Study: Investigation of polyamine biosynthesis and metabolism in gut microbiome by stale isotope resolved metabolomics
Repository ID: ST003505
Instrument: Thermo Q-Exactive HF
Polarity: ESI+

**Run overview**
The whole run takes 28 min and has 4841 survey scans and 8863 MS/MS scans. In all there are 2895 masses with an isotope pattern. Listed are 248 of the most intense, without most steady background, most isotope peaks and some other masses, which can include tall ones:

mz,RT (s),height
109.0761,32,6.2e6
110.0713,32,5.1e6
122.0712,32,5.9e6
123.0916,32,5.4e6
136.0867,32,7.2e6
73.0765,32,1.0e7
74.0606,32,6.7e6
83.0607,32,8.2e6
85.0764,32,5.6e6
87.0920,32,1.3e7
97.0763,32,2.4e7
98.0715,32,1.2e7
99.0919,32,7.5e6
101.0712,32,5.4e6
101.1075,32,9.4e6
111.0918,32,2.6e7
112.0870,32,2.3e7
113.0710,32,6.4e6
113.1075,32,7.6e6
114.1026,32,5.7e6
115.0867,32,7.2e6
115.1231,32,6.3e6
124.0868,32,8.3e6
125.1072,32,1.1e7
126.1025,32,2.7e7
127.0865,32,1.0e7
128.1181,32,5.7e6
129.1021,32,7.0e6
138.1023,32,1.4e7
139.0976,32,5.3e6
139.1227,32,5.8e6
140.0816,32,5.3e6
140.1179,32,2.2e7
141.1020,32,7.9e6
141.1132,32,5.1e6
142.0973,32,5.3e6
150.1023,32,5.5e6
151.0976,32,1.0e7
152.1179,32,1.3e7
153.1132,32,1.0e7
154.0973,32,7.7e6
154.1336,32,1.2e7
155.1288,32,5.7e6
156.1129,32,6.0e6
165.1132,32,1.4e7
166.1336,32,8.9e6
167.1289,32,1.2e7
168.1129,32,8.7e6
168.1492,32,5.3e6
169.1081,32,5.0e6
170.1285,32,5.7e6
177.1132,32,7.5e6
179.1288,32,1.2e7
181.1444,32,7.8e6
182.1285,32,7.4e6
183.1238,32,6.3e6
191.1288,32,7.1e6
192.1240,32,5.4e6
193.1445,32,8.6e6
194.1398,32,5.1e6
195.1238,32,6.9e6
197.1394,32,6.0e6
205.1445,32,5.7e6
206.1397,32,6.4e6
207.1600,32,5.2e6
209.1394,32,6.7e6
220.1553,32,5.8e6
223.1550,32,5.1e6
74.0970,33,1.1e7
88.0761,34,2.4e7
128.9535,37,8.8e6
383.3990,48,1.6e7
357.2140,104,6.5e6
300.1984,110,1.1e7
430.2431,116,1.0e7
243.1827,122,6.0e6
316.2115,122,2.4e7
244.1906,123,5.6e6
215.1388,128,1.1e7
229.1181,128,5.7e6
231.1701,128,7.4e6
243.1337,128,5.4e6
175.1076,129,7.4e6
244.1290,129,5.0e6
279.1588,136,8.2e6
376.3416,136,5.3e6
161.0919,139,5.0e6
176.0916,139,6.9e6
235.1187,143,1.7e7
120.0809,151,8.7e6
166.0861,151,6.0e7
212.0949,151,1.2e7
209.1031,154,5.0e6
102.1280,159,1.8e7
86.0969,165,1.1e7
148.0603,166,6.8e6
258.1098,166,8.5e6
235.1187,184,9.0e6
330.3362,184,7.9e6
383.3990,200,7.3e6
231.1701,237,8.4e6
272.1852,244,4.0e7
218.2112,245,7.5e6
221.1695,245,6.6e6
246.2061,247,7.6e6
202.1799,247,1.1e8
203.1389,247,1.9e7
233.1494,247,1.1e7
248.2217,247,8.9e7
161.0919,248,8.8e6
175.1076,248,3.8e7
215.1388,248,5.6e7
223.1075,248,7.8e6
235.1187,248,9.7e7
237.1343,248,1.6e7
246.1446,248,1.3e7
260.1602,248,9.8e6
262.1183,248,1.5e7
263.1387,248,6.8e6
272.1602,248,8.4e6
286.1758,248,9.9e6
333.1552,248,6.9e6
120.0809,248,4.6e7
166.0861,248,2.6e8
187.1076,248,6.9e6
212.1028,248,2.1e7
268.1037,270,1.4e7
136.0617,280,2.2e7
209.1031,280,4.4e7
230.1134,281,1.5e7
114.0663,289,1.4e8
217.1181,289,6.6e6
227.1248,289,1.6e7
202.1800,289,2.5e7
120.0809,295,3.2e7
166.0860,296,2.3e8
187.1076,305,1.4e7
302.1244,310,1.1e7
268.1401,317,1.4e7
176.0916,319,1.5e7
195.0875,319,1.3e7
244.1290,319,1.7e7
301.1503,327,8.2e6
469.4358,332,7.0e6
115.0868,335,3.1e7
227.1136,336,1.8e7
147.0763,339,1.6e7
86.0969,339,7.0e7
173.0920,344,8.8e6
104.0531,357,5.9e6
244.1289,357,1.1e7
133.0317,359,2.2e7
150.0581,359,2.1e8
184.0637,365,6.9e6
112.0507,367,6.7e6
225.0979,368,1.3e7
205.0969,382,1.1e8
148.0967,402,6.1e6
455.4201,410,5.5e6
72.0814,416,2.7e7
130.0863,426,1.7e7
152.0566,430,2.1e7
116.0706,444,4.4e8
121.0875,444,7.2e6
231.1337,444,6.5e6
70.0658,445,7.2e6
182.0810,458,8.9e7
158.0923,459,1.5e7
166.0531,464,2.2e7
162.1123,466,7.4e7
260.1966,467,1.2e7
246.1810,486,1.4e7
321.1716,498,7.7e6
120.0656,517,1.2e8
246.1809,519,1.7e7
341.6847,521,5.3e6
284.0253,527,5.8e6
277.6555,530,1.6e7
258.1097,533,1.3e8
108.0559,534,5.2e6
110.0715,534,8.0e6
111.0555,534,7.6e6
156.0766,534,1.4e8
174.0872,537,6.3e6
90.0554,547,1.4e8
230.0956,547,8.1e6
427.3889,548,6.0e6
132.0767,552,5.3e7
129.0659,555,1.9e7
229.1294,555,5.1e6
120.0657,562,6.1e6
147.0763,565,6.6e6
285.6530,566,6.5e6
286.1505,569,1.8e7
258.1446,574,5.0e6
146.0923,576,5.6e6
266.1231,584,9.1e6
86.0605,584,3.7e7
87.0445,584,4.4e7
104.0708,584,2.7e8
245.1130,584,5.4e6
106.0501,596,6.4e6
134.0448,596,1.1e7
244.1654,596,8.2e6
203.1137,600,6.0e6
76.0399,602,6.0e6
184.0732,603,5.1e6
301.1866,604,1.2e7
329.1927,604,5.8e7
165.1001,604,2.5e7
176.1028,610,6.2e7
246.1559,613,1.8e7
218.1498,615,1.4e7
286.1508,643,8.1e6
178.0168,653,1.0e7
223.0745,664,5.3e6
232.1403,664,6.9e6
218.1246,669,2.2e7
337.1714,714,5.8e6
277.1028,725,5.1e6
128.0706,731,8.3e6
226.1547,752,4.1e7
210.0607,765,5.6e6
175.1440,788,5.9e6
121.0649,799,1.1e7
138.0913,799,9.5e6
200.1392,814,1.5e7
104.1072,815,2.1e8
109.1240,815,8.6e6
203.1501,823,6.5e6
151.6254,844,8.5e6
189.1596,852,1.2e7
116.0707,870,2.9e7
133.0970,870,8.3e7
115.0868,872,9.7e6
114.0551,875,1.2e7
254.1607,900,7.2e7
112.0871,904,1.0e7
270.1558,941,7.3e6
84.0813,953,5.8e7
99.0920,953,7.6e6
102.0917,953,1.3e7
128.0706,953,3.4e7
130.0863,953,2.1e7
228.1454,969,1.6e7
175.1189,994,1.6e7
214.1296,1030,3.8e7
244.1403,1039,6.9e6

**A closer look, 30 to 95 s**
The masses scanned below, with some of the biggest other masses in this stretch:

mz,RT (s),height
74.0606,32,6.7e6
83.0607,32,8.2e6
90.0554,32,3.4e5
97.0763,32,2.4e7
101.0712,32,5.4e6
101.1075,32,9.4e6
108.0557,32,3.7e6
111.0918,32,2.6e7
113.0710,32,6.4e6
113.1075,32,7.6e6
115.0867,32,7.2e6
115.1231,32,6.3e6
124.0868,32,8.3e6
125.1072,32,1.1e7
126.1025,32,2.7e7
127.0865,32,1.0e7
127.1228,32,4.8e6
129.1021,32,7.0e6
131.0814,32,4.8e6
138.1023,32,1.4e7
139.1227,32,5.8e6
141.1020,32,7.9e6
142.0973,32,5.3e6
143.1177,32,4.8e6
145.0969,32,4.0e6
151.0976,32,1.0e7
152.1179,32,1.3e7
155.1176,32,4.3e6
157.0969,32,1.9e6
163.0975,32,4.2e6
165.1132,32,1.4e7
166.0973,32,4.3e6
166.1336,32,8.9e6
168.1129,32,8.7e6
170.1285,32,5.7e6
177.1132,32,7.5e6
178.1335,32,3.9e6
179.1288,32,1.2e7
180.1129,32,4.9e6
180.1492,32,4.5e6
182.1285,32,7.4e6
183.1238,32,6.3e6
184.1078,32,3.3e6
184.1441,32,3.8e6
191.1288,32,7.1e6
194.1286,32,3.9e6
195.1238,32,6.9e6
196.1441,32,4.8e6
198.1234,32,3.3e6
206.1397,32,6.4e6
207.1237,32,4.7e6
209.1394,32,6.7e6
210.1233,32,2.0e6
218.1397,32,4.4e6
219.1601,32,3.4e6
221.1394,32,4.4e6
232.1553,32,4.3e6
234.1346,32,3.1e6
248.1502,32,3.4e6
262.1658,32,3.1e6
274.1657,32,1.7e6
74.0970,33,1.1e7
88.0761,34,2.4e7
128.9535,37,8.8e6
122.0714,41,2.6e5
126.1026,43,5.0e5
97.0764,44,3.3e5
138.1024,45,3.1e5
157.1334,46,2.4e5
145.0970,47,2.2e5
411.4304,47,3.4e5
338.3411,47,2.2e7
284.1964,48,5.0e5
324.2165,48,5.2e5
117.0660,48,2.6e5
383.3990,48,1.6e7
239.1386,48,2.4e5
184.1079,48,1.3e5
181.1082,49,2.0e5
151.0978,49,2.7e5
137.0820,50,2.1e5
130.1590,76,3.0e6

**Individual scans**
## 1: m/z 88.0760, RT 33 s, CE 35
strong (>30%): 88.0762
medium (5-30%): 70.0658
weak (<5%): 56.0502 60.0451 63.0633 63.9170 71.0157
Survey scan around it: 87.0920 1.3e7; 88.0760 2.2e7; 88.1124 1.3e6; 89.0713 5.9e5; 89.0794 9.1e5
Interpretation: Ion C4H10NO+, likely [M+H]+ of C4H9NO; structure open.
Peaks: m/z 56.0502 C3H6N+; m/z 60.0451 C2H6NO+; m/z 70.0658 C4H8N+; m/z 88.0762 C4H10NO+ (precursor)
Structure candidates for C4H9NO [M+H]+, most likely first: 2-(1-Aziridinyl)ethanol, OCCN1CC1 0.18; butanal oxime, CCCC=NO 0.03; N-propylformamide, CCCNC=O 0.03; not listed 0.76

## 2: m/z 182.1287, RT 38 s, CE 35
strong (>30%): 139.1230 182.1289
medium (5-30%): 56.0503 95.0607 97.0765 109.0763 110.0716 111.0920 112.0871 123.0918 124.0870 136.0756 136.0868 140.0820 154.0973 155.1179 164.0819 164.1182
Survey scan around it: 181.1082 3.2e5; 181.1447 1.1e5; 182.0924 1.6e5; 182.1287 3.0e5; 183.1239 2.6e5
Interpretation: Best ion formula, uncertain: C9H16N3O+. The spectrum may be mixed.
Peaks: m/z 56.0503 C3H6N+; m/z 95.0607 C5H7N2+; m/z 97.0765 C5H9N2+; m/z 109.0763 C6H9N2+; m/z 110.0716 C5H8N3+; m/z 111.0920 C6H11N2+; m/z 112.0871 C5H10N3+; m/z 123.0918 C7H11N2+; m/z 124.0870 C6H10N3+; m/z 136.0756 C8H10NO+; m/z 136.0868 C7H10N3+; m/z 139.1230 C8H15N2+; m/z 140.0820 C6H10N3O+; m/z 154.0973 C7H12N3O+; m/z 155.1179 C8H15N2O+; m/z 164.1182 C9H14N3+; m/z 182.1289 C9H16N3O+ (precursor)

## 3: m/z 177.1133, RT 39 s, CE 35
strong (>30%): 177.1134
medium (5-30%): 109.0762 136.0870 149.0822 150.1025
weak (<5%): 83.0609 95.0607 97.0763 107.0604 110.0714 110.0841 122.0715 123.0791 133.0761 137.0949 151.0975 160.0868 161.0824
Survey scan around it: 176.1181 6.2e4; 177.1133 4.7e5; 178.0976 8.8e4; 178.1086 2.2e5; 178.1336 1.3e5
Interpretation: Composition C9H13N4+; not identified further.
Peaks: m/z 83.0609 C4H7N2+; m/z 95.0607 C5H7N2+; m/z 97.0763 C5H9N2+; m/z 107.0604 C6H7N2+; m/z 109.0762 C6H9N2+; m/z 110.0714 C5H8N3+; m/z 122.0715 C6H8N3+; m/z 123.0791 C6H9N3+•; m/z 133.0761 C8H9N2+; m/z 136.0870 C7H10N3+; m/z 137.0949 C7H11N3+•; m/z 149.0822 C7H9N4+; m/z 150.1025 C8H12N3+; m/z 151.0975 C7H11N4+; m/z 160.0868 C9H10N3+; m/z 161.0824 C8H9N4+; m/z 177.1134 C9H13N4+ (precursor)

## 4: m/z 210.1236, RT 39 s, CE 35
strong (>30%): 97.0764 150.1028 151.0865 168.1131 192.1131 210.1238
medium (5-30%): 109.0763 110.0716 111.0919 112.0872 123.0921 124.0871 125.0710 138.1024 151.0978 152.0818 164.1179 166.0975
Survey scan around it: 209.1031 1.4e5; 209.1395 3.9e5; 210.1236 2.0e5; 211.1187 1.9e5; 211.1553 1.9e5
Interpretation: Best ion formula, uncertain: C10H16N3O2+. The spectrum may be mixed.
Peaks: m/z 97.0764 C5H9N2+; m/z 109.0763 C6H9N2+; m/z 110.0716 C5H8N3+; m/z 111.0919 C6H11N2+; m/z 112.0872 C5H10N3+; m/z 123.0921 C7H11N2+; m/z 124.0871 C6H10N3+; m/z 125.0710 C6H9N2O+; m/z 138.1024 C7H12N3+; m/z 150.1028 C8H12N3+; m/z 151.0865 C8H11N2O+; m/z 152.0818 C7H10N3O+; m/z 164.1179 C9H14N3+; m/z 166.0975 C8H12N3O+; m/z 168.1131 C8H14N3O+; m/z 192.1131 C10H14N3O+; m/z 210.1238 C10H16N3O2+ (precursor)

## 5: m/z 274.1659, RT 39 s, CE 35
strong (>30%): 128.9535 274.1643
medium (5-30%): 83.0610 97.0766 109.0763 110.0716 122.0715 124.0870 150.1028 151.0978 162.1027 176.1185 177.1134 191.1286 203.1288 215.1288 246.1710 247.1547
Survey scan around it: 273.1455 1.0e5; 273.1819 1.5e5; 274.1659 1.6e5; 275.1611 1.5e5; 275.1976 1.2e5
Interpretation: Small ions: 162.1027 C9H12N3+, 151.0978 C7H11N4+, 150.1028 C8H12N3+, 124.0870 C6H10N3+, 122.0715 C6H8N3+, 110.0716 C5H8N3+, 109.0763 C6H9N2+, 97.0766 C5H9N2+, 83.0610 C4H7N2+. The spectrum may be mixed.

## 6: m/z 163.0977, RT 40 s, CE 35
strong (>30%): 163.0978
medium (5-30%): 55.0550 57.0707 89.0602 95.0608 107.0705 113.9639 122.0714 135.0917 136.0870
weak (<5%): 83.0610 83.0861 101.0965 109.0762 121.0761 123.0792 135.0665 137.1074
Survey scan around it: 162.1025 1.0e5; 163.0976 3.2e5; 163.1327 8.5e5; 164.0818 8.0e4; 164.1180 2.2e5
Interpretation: Composition C8H11N4+; not identified further. Another ion of the same compound would help confirm this.
Peaks: m/z 55.0550 C4H7+; m/z 57.0707 C4H9+; m/z 83.0610 C4H7N2+; m/z 95.0608 C5H7N2+; m/z 109.0762 C6H9N2+; m/z 121.0761 C7H9N2+; m/z 122.0714 C6H8N3+; m/z 123.0792 C6H9N3+•; m/z 135.0665 C6H7N4+; m/z 136.0870 C7H10N3+; m/z 163.0978 C8H11N4+ (precursor)

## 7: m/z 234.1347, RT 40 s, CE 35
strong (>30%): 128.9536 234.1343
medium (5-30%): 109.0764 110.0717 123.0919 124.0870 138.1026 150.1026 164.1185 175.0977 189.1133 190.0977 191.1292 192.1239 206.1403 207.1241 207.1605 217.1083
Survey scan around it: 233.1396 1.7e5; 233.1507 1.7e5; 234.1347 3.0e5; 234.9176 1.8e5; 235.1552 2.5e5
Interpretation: Best ion formula, uncertain: C11H16N5O+. The call may need more than this one scan. Some main peaks are unassigned, so the spectrum may be mixed. The spectrum may be mixed.

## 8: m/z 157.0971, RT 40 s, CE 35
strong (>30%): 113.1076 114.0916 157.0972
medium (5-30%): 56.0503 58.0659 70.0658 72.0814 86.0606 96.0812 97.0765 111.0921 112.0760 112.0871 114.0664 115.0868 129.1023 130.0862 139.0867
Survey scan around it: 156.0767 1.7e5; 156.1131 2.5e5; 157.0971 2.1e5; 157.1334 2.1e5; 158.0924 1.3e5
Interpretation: Composition C7H13N2O2+; not identified further.
Peaks: m/z 56.0503 C3H6N+; m/z 58.0659 C3H8N+; m/z 70.0658 C4H8N+; m/z 72.0814 C4H10N+; m/z 86.0606 C4H8NO+; m/z 96.0812 C6H10N+; m/z 97.0765 C5H9N2+; m/z 111.0921 C6H11N2+; m/z 112.0760 C6H10NO+; m/z 113.1076 C6H13N2+; m/z 114.0916 C6H12NO+; m/z 115.0868 C5H11N2O+; m/z 129.1023 C6H13N2O+; m/z 130.0862 C6H12NO2+; m/z 139.0867 C7H11N2O+; m/z 157.0972 C7H13N2O2+ (precursor)

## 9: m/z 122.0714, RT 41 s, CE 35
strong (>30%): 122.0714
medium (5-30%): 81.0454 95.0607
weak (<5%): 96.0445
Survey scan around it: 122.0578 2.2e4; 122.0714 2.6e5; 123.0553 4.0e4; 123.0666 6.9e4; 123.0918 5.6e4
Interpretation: Composition C6H8N3+; not identified further.
Peaks: m/z 81.0454 C4H5N2+; m/z 95.0607 C5H7N2+; m/z 122.0714 C6H8N3+ (precursor)

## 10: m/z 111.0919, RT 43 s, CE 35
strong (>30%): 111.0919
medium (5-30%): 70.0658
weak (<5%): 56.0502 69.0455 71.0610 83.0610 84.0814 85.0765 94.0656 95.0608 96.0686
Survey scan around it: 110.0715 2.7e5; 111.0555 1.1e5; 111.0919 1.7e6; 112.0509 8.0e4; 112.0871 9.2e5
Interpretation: Composition C6H11N2+; not identified further.
Peaks: m/z 56.0502 C3H6N+; m/z 70.0658 C4H8N+; m/z 71.0610 C3H7N2+; m/z 83.0610 C4H7N2+; m/z 84.0814 C5H10N+; m/z 85.0765 C4H9N2+; m/z 94.0656 C6H8N+; m/z 95.0608 C5H7N2+; m/z 111.0919 C6H11N2+ (precursor)

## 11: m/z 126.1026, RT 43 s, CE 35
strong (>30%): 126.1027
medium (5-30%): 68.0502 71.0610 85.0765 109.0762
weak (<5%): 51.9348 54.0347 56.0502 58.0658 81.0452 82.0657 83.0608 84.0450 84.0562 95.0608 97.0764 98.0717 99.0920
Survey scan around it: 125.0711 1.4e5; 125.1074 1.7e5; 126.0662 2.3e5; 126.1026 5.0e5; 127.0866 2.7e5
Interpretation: Composition C6H12N3+; not identified further.
Peaks: m/z 54.0347 C3H4N+; m/z 56.0502 C3H6N+; m/z 58.0658 C3H8N+; m/z 68.0502 C4H6N+; m/z 71.0610 C3H7N2+; m/z 81.0452 C4H5N2+; m/z 82.0657 C5H8N+; m/z 83.0608 C4H7N2+; m/z 84.0562 C3H6N3+; m/z 85.0765 C4H9N2+; m/z 95.0608 C5H7N2+; m/z 97.0764 C5H9N2+; m/z 98.0717 C4H8N3+; m/z 99.0920 C5H11N2+; m/z 109.0762 C6H9N2+; m/z 126.1027 C6H12N3+ (precursor)

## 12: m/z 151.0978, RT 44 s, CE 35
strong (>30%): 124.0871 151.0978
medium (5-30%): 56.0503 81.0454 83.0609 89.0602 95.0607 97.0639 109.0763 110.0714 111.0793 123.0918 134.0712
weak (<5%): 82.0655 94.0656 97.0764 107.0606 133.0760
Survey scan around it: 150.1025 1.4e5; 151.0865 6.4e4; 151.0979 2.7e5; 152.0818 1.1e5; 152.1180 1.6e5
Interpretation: Composition C7H11N4+; not identified further.
Peaks: m/z 56.0503 C3H6N+; m/z 81.0454 C4H5N2+; m/z 82.0655 C5H8N+; m/z 83.0609 C4H7N2+; m/z 94.0656 C6H8N+; m/z 95.0607 C5H7N2+; m/z 97.0764 C5H9N2+; m/z 107.0606 C6H7N2+; m/z 109.0763 C6H9N2+; m/z 110.0714 C5H8N3+; m/z 124.0871 C6H10N3+; m/z 134.0712 C7H8N3+; m/z 151.0978 C7H11N4+ (precursor)

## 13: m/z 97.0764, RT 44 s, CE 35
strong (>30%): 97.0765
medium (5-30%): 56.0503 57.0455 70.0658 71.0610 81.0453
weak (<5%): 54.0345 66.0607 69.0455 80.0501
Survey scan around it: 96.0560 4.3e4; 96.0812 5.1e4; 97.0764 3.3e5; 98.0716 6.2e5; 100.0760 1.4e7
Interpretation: Composition C5H9N2+; not identified further.
Peaks: m/z 54.0345 C3H4N+; m/z 56.0503 C3H6N+; m/z 57.0455 C2H5N2+; m/z 69.0455 C3H5N2+; m/z 70.0658 C4H8N+; m/z 71.0610 C3H7N2+; m/z 80.0501 C5H6N+; m/z 81.0453 C4H5N2+; m/z 97.0765 C5H9N2+ (precursor)

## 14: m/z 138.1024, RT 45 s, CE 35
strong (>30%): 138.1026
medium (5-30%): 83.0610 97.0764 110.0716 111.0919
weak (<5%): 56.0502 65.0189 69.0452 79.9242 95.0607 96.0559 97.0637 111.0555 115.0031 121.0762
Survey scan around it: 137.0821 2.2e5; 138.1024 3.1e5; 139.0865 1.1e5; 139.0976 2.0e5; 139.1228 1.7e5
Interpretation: Composition C7H12N3+; not identified further.
Peaks: m/z 56.0502 C3H6N+; m/z 69.0452 C3H5N2+; m/z 83.0610 C4H7N2+; m/z 95.0607 C5H7N2+; m/z 96.0559 C4H6N3+; m/z 97.0764 C5H9N2+; m/z 110.0716 C5H8N3+; m/z 111.0919 C6H11N2+; m/z 121.0762 C7H9N2+; m/z 138.1026 C7H12N3+ (precursor)

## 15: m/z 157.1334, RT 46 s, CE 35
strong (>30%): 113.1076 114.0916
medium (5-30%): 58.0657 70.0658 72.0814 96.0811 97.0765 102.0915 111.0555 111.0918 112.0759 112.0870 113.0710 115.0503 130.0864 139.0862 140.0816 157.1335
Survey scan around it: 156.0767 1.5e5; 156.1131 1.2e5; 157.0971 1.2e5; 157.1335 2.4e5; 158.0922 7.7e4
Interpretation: Composition C8H17N2O+; not identified further.
Peaks: m/z 58.0657 C3H8N+; m/z 70.0658 C4H8N+; m/z 72.0814 C4H10N+; m/z 96.0811 C6H10N+; m/z 97.0765 C5H9N2+; m/z 102.0915 C5H12NO+; m/z 111.0918 C6H11N2+; m/z 112.0759 C6H10NO+; m/z 113.0710 C5H9N2O+; m/z 113.1076 C6H13N2+; m/z 114.0916 C6H12NO+; m/z 157.1335 C8H17N2O+ (precursor)

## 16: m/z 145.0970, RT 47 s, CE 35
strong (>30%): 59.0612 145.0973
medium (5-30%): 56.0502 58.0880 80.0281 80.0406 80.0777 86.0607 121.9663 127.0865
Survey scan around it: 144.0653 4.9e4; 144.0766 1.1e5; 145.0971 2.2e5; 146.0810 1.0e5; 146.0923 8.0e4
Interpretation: Composition C6H13N2O2+; not identified further.
Peaks: m/z 56.0502 C3H6N+; m/z 59.0612 C2H7N2+; m/z 86.0607 C4H8NO+; m/z 127.0865 C6H11N2O+; m/z 145.0973 C6H13N2O2+ (precursor)

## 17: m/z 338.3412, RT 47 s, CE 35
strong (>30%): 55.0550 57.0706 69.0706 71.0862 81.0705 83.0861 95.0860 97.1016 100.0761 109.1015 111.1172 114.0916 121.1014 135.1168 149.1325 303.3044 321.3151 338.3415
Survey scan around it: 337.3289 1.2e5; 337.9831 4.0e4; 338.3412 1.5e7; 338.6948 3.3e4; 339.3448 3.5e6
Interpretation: Composition C22H44NO+; not identified further. Possibly formed in the source.
Peaks: m/z 55.0550 C4H7+; m/z 57.0706 C4H9+; m/z 69.0706 C5H9+; m/z 71.0862 C5H11+; m/z 81.0705 C6H9+; m/z 83.0861 C6H11+; m/z 95.0860 C7H11+; m/z 97.1016 C7H13+; m/z 100.0761 C5H10NO+; m/z 109.1015 C8H13+; m/z 111.1172 C8H15+; m/z 114.0916 C6H12NO+; m/z 121.1014 C9H13+; m/z 135.1168 C10H15+; m/z 149.1325 C11H17+; m/z 303.3044 C22H39+; m/z 321.3151 C22H41O+; m/z 338.3415 C22H44NO+ (precursor)

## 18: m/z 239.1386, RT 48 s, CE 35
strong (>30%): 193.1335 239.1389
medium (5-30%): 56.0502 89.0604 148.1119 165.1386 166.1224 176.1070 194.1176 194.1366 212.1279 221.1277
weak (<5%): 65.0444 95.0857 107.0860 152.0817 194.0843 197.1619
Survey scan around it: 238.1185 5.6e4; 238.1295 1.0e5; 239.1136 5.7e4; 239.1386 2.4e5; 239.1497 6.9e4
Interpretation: Composition C12H19N2O3+; not identified further. Likely class: Carboxylic acids and derivatives.
Peaks: m/z 56.0502 C3H6N+; m/z 95.0857 C7H11+; m/z 148.1119 C10H14N+; m/z 165.1386 C10H17N2+; m/z 166.1224 C10H16NO+; m/z 176.1070 C11H14NO+; m/z 193.1335 C11H17N2O+; m/z 194.1176 C11H16NO2+; m/z 212.1279 C11H18NO3+; m/z 239.1389 C12H19N2O3+ (precursor)
Structure candidates for C12H18N2O3 [M+H]+, most likely first: O=C(O)C1C2CNCC(C2)C2CCCC(=O)N21 0.04; 2-amino-6-(2-formyl-5-methylpyrrol-1-yl)hexanoic acid, Cc1ccc(C=O)n1CCCCC(N)C(=O)O (in silico) 0.04; O=C(O)C1CC2(CN1)CC1(CCCC1)NC2=O 0.03; not listed 0.89

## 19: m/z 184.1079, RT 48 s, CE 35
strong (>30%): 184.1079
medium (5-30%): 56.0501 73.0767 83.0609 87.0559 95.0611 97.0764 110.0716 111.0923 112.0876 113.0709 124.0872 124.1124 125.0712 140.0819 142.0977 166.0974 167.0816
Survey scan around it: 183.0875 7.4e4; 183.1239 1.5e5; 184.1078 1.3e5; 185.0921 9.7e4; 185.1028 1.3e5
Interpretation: Composition C8H14N3O2+; not identified further.
Peaks: m/z 56.0501 C3H6N+; m/z 73.0767 C3H9N2+; m/z 83.0609 C4H7N2+; m/z 87.0559 C3H7N2O+; m/z 95.0611 C5H7N2+; m/z 97.0764 C5H9N2+; m/z 110.0716 C5H8N3+; m/z 111.0923 C6H11N2+; m/z 112.0876 C5H10N3+; m/z 113.0709 C5H9N2O+; m/z 124.0872 C6H10N3+; m/z 125.0712 C6H9N2O+; m/z 140.0819 C6H10N3O+; m/z 142.0977 C6H12N3O+; m/z 166.0974 C8H12N3O+; m/z 167.0816 C8H11N2O2+; m/z 184.1079 C8H14N3O2+ (precursor)
Structure candidates for C8H13N3O2 [M+H]+, most likely first: 2-[2-(1H-imidazol-5-yl)ethylamino]propanoic acid, CC(NCCc1cnc[nH]1)C(=O)O 0.19; not listed 0.81

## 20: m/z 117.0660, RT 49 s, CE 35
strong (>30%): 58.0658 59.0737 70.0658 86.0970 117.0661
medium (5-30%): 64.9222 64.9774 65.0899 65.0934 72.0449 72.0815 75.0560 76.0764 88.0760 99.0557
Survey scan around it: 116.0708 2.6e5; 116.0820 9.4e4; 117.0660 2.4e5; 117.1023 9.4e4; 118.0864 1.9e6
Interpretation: Ion C4H9N2O2+, likely [M+H]+ of C4H8N2O2; structure open.
Peaks: m/z 58.0658 C3H8N+; m/z 72.0449 C3H6NO+; m/z 75.0560 C2H7N2O+; m/z 99.0557 C4H7N2O+; m/z 117.0661 C4H9N2O2+ (precursor)

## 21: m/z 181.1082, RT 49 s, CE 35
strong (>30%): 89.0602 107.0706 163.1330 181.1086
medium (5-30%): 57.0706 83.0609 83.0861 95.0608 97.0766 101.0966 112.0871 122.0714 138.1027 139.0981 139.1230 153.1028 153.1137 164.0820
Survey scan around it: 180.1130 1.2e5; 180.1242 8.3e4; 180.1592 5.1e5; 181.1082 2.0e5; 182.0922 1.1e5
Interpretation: Composition C8H13N4O+; not identified further. This scan alone may not settle the call. The spectrum may be mixed.
Peaks: m/z 57.0706 C4H9+; m/z 83.0609 C4H7N2+; m/z 83.0861 C6H11+; m/z 95.0608 C5H7N2+; m/z 97.0766 C5H9N2+; m/z 112.0871 C5H10N3+; m/z 122.0714 C6H8N3+; m/z 138.1027 C7H12N3+; m/z 139.0981 C6H11N4+; m/z 153.1137 C7H13N4+; m/z 164.0820 C8H10N3O+; m/z 181.1086 C8H13N4O+ (precursor)

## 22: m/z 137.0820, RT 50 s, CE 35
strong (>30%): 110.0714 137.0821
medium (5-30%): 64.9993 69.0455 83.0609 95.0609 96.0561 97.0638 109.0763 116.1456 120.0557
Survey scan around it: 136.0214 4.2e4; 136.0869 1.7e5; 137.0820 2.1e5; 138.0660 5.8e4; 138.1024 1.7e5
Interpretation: Composition C6H9N4+; not identified further.
Peaks: m/z 69.0455 C3H5N2+; m/z 83.0609 C4H7N2+; m/z 95.0609 C5H7N2+; m/z 96.0561 C4H6N3+; m/z 110.0714 C5H8N3+; m/z 120.0557 C6H6N3+; m/z 137.0821 C6H9N4+ (precursor)

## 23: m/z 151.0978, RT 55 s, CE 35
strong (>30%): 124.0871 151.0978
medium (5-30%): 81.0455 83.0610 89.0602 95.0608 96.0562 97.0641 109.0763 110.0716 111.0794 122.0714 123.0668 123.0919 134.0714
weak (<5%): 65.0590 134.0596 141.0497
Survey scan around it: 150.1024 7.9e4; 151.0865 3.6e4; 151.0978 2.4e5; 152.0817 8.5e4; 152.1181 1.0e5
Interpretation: Composition C7H11N4+; not identified further.
Peaks: m/z 81.0455 C4H5N2+; m/z 83.0610 C4H7N2+; m/z 95.0608 C5H7N2+; m/z 96.0562 C4H6N3+; m/z 109.0763 C6H9N2+; m/z 110.0716 C5H8N3+; m/z 122.0714 C6H8N3+; m/z 123.0668 C5H7N4+; m/z 124.0871 C6H10N3+; m/z 134.0714 C7H8N3+; m/z 151.0978 C7H11N4+ (precursor)

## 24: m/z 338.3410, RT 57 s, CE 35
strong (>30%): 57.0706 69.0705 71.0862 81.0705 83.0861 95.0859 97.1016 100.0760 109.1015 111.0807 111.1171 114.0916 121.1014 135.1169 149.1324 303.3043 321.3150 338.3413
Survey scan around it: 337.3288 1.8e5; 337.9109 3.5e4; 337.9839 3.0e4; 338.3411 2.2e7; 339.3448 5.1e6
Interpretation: Composition C22H44NO+; not identified further. Likely class: Fatty Acyls.
Peaks: m/z 57.0706 C4H9+; m/z 69.0705 C5H9+; m/z 71.0862 C5H11+; m/z 81.0705 C6H9+; m/z 83.0861 C6H11+; m/z 95.0859 C7H11+; m/z 97.1016 C7H13+; m/z 100.0760 C5H10NO+; m/z 109.1015 C8H13+; m/z 111.0807 C7H11O+; m/z 111.1171 C8H15+; m/z 114.0916 C6H12NO+; m/z 121.1014 C9H13+; m/z 135.1169 C10H15+; m/z 149.1324 C11H17+; m/z 321.3150 C22H41O+; m/z 338.3413 C22H44NO+ (precursor)

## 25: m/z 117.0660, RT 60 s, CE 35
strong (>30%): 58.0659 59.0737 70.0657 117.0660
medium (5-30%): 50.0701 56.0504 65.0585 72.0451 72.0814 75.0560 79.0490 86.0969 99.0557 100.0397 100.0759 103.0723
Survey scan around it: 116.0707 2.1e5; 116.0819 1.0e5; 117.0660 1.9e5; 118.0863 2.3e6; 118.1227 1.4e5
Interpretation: Ion C4H9N2O2+, likely [M+H]+ of C4H8N2O2; structure open.
Peaks: m/z 56.0504 C3H6N+; m/z 58.0659 C3H8N+; m/z 72.0451 C3H6NO+; m/z 75.0560 C2H7N2O+; m/z 99.0557 C4H7N2O+; m/z 100.0397 C4H6NO2+; m/z 117.0660 C4H9N2O2+ (precursor)

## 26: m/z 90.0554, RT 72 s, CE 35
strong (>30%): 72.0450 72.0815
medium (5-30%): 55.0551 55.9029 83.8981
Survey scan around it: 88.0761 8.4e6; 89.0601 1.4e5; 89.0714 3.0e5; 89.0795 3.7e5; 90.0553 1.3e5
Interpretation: Losses from the precursor: H2O to 72.0450. Small ions: 72.0450 C3H6NO+.

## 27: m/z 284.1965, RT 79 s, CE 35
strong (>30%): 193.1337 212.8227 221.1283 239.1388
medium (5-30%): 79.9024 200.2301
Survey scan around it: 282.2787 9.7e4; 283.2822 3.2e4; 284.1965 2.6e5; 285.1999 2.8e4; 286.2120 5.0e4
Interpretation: Best ion formula, uncertain: C14H26N3O3+.
Peaks: m/z 193.1337 C11H17N2O+; m/z 221.1283 C12H17N2O2+; m/z 239.1388 C12H19N2O3+

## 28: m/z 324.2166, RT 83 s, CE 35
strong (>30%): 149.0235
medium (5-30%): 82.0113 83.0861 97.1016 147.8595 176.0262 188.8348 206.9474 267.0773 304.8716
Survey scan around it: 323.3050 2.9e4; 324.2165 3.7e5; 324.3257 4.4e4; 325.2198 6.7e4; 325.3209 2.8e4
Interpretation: Best ion formula, uncertain: C18H30NO4+. Likely class: Benzene and substituted derivatives.
Peaks: m/z 83.0861 C6H11+; m/z 97.1016 C7H13+; m/z 149.0235 C8H5O3+

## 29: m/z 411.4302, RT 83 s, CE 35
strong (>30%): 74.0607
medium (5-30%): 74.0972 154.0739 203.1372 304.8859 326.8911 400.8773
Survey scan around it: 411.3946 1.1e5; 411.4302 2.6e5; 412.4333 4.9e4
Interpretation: Small ions: 74.0607 C3H8NO+. Ranked ion formulas (unconfirmed): C26H55N2O+ 0.30.

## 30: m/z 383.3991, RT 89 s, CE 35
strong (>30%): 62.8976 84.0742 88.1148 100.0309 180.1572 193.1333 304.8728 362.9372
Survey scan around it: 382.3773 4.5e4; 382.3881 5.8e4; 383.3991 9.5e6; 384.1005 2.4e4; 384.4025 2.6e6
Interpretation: Best ion formula, uncertain: C24H51N2O+. This scan alone may not settle the call. Some main peaks are unassigned, so the spectrum may be mixed.

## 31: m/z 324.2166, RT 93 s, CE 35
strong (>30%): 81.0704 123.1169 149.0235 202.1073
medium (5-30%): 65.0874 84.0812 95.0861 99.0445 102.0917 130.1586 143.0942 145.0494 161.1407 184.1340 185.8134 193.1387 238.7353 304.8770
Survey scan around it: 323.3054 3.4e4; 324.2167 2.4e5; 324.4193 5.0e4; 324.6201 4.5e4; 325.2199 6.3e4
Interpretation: Best ion formula, uncertain: C18H30NO4+.
Peaks: m/z 81.0704 C6H9+; m/z 84.0812 C5H10N+; m/z 95.0861 C7H11+; m/z 99.0445 C5H7O2+; m/z 102.0917 C5H12NO+; m/z 123.1169 C9H15+; m/z 130.1586 C8H20N+; m/z 145.0494 C6H9O4+; m/z 149.0235 C8H5O3+; m/z 184.1340 C10H18NO2+; m/z 202.1073 C9H16NO4+

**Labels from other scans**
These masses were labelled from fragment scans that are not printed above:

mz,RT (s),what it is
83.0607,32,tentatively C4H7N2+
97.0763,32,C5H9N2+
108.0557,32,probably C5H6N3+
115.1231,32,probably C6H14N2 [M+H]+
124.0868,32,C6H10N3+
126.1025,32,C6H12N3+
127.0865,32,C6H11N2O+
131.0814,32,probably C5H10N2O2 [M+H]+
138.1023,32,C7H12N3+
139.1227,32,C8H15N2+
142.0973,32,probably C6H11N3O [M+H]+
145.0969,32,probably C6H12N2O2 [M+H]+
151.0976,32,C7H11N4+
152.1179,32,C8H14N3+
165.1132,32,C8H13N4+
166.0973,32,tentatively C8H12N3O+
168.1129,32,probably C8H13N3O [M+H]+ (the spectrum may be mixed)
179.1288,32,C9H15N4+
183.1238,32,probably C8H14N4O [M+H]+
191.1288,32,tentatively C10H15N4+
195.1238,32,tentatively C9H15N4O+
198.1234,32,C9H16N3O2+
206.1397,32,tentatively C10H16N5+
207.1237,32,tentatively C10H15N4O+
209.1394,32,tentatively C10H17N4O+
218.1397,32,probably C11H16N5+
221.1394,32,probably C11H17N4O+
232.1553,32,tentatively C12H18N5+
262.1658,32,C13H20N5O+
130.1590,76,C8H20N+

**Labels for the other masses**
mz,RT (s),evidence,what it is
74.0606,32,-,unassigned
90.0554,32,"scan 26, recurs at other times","unassigned (perhaps background, or a peak's tail)"
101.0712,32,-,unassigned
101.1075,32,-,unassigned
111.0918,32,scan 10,C6H11N2+
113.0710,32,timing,probably [M+H-H2O]+ of the molecule that gives 131.0814 (C5H10N2O2)
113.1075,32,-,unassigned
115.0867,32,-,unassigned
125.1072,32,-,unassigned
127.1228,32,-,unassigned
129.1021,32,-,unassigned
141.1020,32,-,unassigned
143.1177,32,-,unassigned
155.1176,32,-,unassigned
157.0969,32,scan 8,C7H13N2O2+
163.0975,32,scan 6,probably C8H11N4+
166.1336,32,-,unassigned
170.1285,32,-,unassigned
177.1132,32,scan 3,C9H13N4+
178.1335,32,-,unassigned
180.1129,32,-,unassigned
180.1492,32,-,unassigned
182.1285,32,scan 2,tentatively C9H16N3O+ (the spectrum may be mixed)
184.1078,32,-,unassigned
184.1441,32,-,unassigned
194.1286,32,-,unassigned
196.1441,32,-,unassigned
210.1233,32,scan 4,tentatively C10H16N3O2+ (the spectrum may be mixed)
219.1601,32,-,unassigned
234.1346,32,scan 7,tentatively C11H16N5O+ (the spectrum may be mixed)
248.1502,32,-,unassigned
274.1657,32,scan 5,unassigned
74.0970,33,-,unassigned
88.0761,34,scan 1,probably C4H9NO [M+H]+
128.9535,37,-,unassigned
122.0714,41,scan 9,C6H8N3+
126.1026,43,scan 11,C6H12N3+
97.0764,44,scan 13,C5H9N2+
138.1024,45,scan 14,C7H12N3+
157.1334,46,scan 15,C8H17N2O+
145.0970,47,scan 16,C6H13N2O2+
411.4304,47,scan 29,unassigned
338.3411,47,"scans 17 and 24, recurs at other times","C22H44NO+ (perhaps background, or a peak's tail)"
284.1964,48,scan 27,tentatively C14H26N3O3+
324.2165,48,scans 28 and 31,tentatively C18H30NO4+
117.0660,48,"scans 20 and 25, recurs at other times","probably C4H8N2O2 [M+H]+ (perhaps background, or a peak's tail)"
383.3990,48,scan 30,tentatively C24H51N2O+ (the spectrum may be mixed)
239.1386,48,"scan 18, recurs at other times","C12H19N2O3+ (perhaps background, or a peak's tail)"
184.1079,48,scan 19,C8H14N3O2+
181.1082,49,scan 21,probably C8H13N4O+ (the spectrum may be mixed)
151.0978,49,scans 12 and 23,C7H11N4+
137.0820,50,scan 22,C6H9N4+

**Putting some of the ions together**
- At 32 s, 2 masses probably come from one molecule, C5H10N2O2: 131.0814 [M+H]+ and 113.0710 [M+H-H2O]+.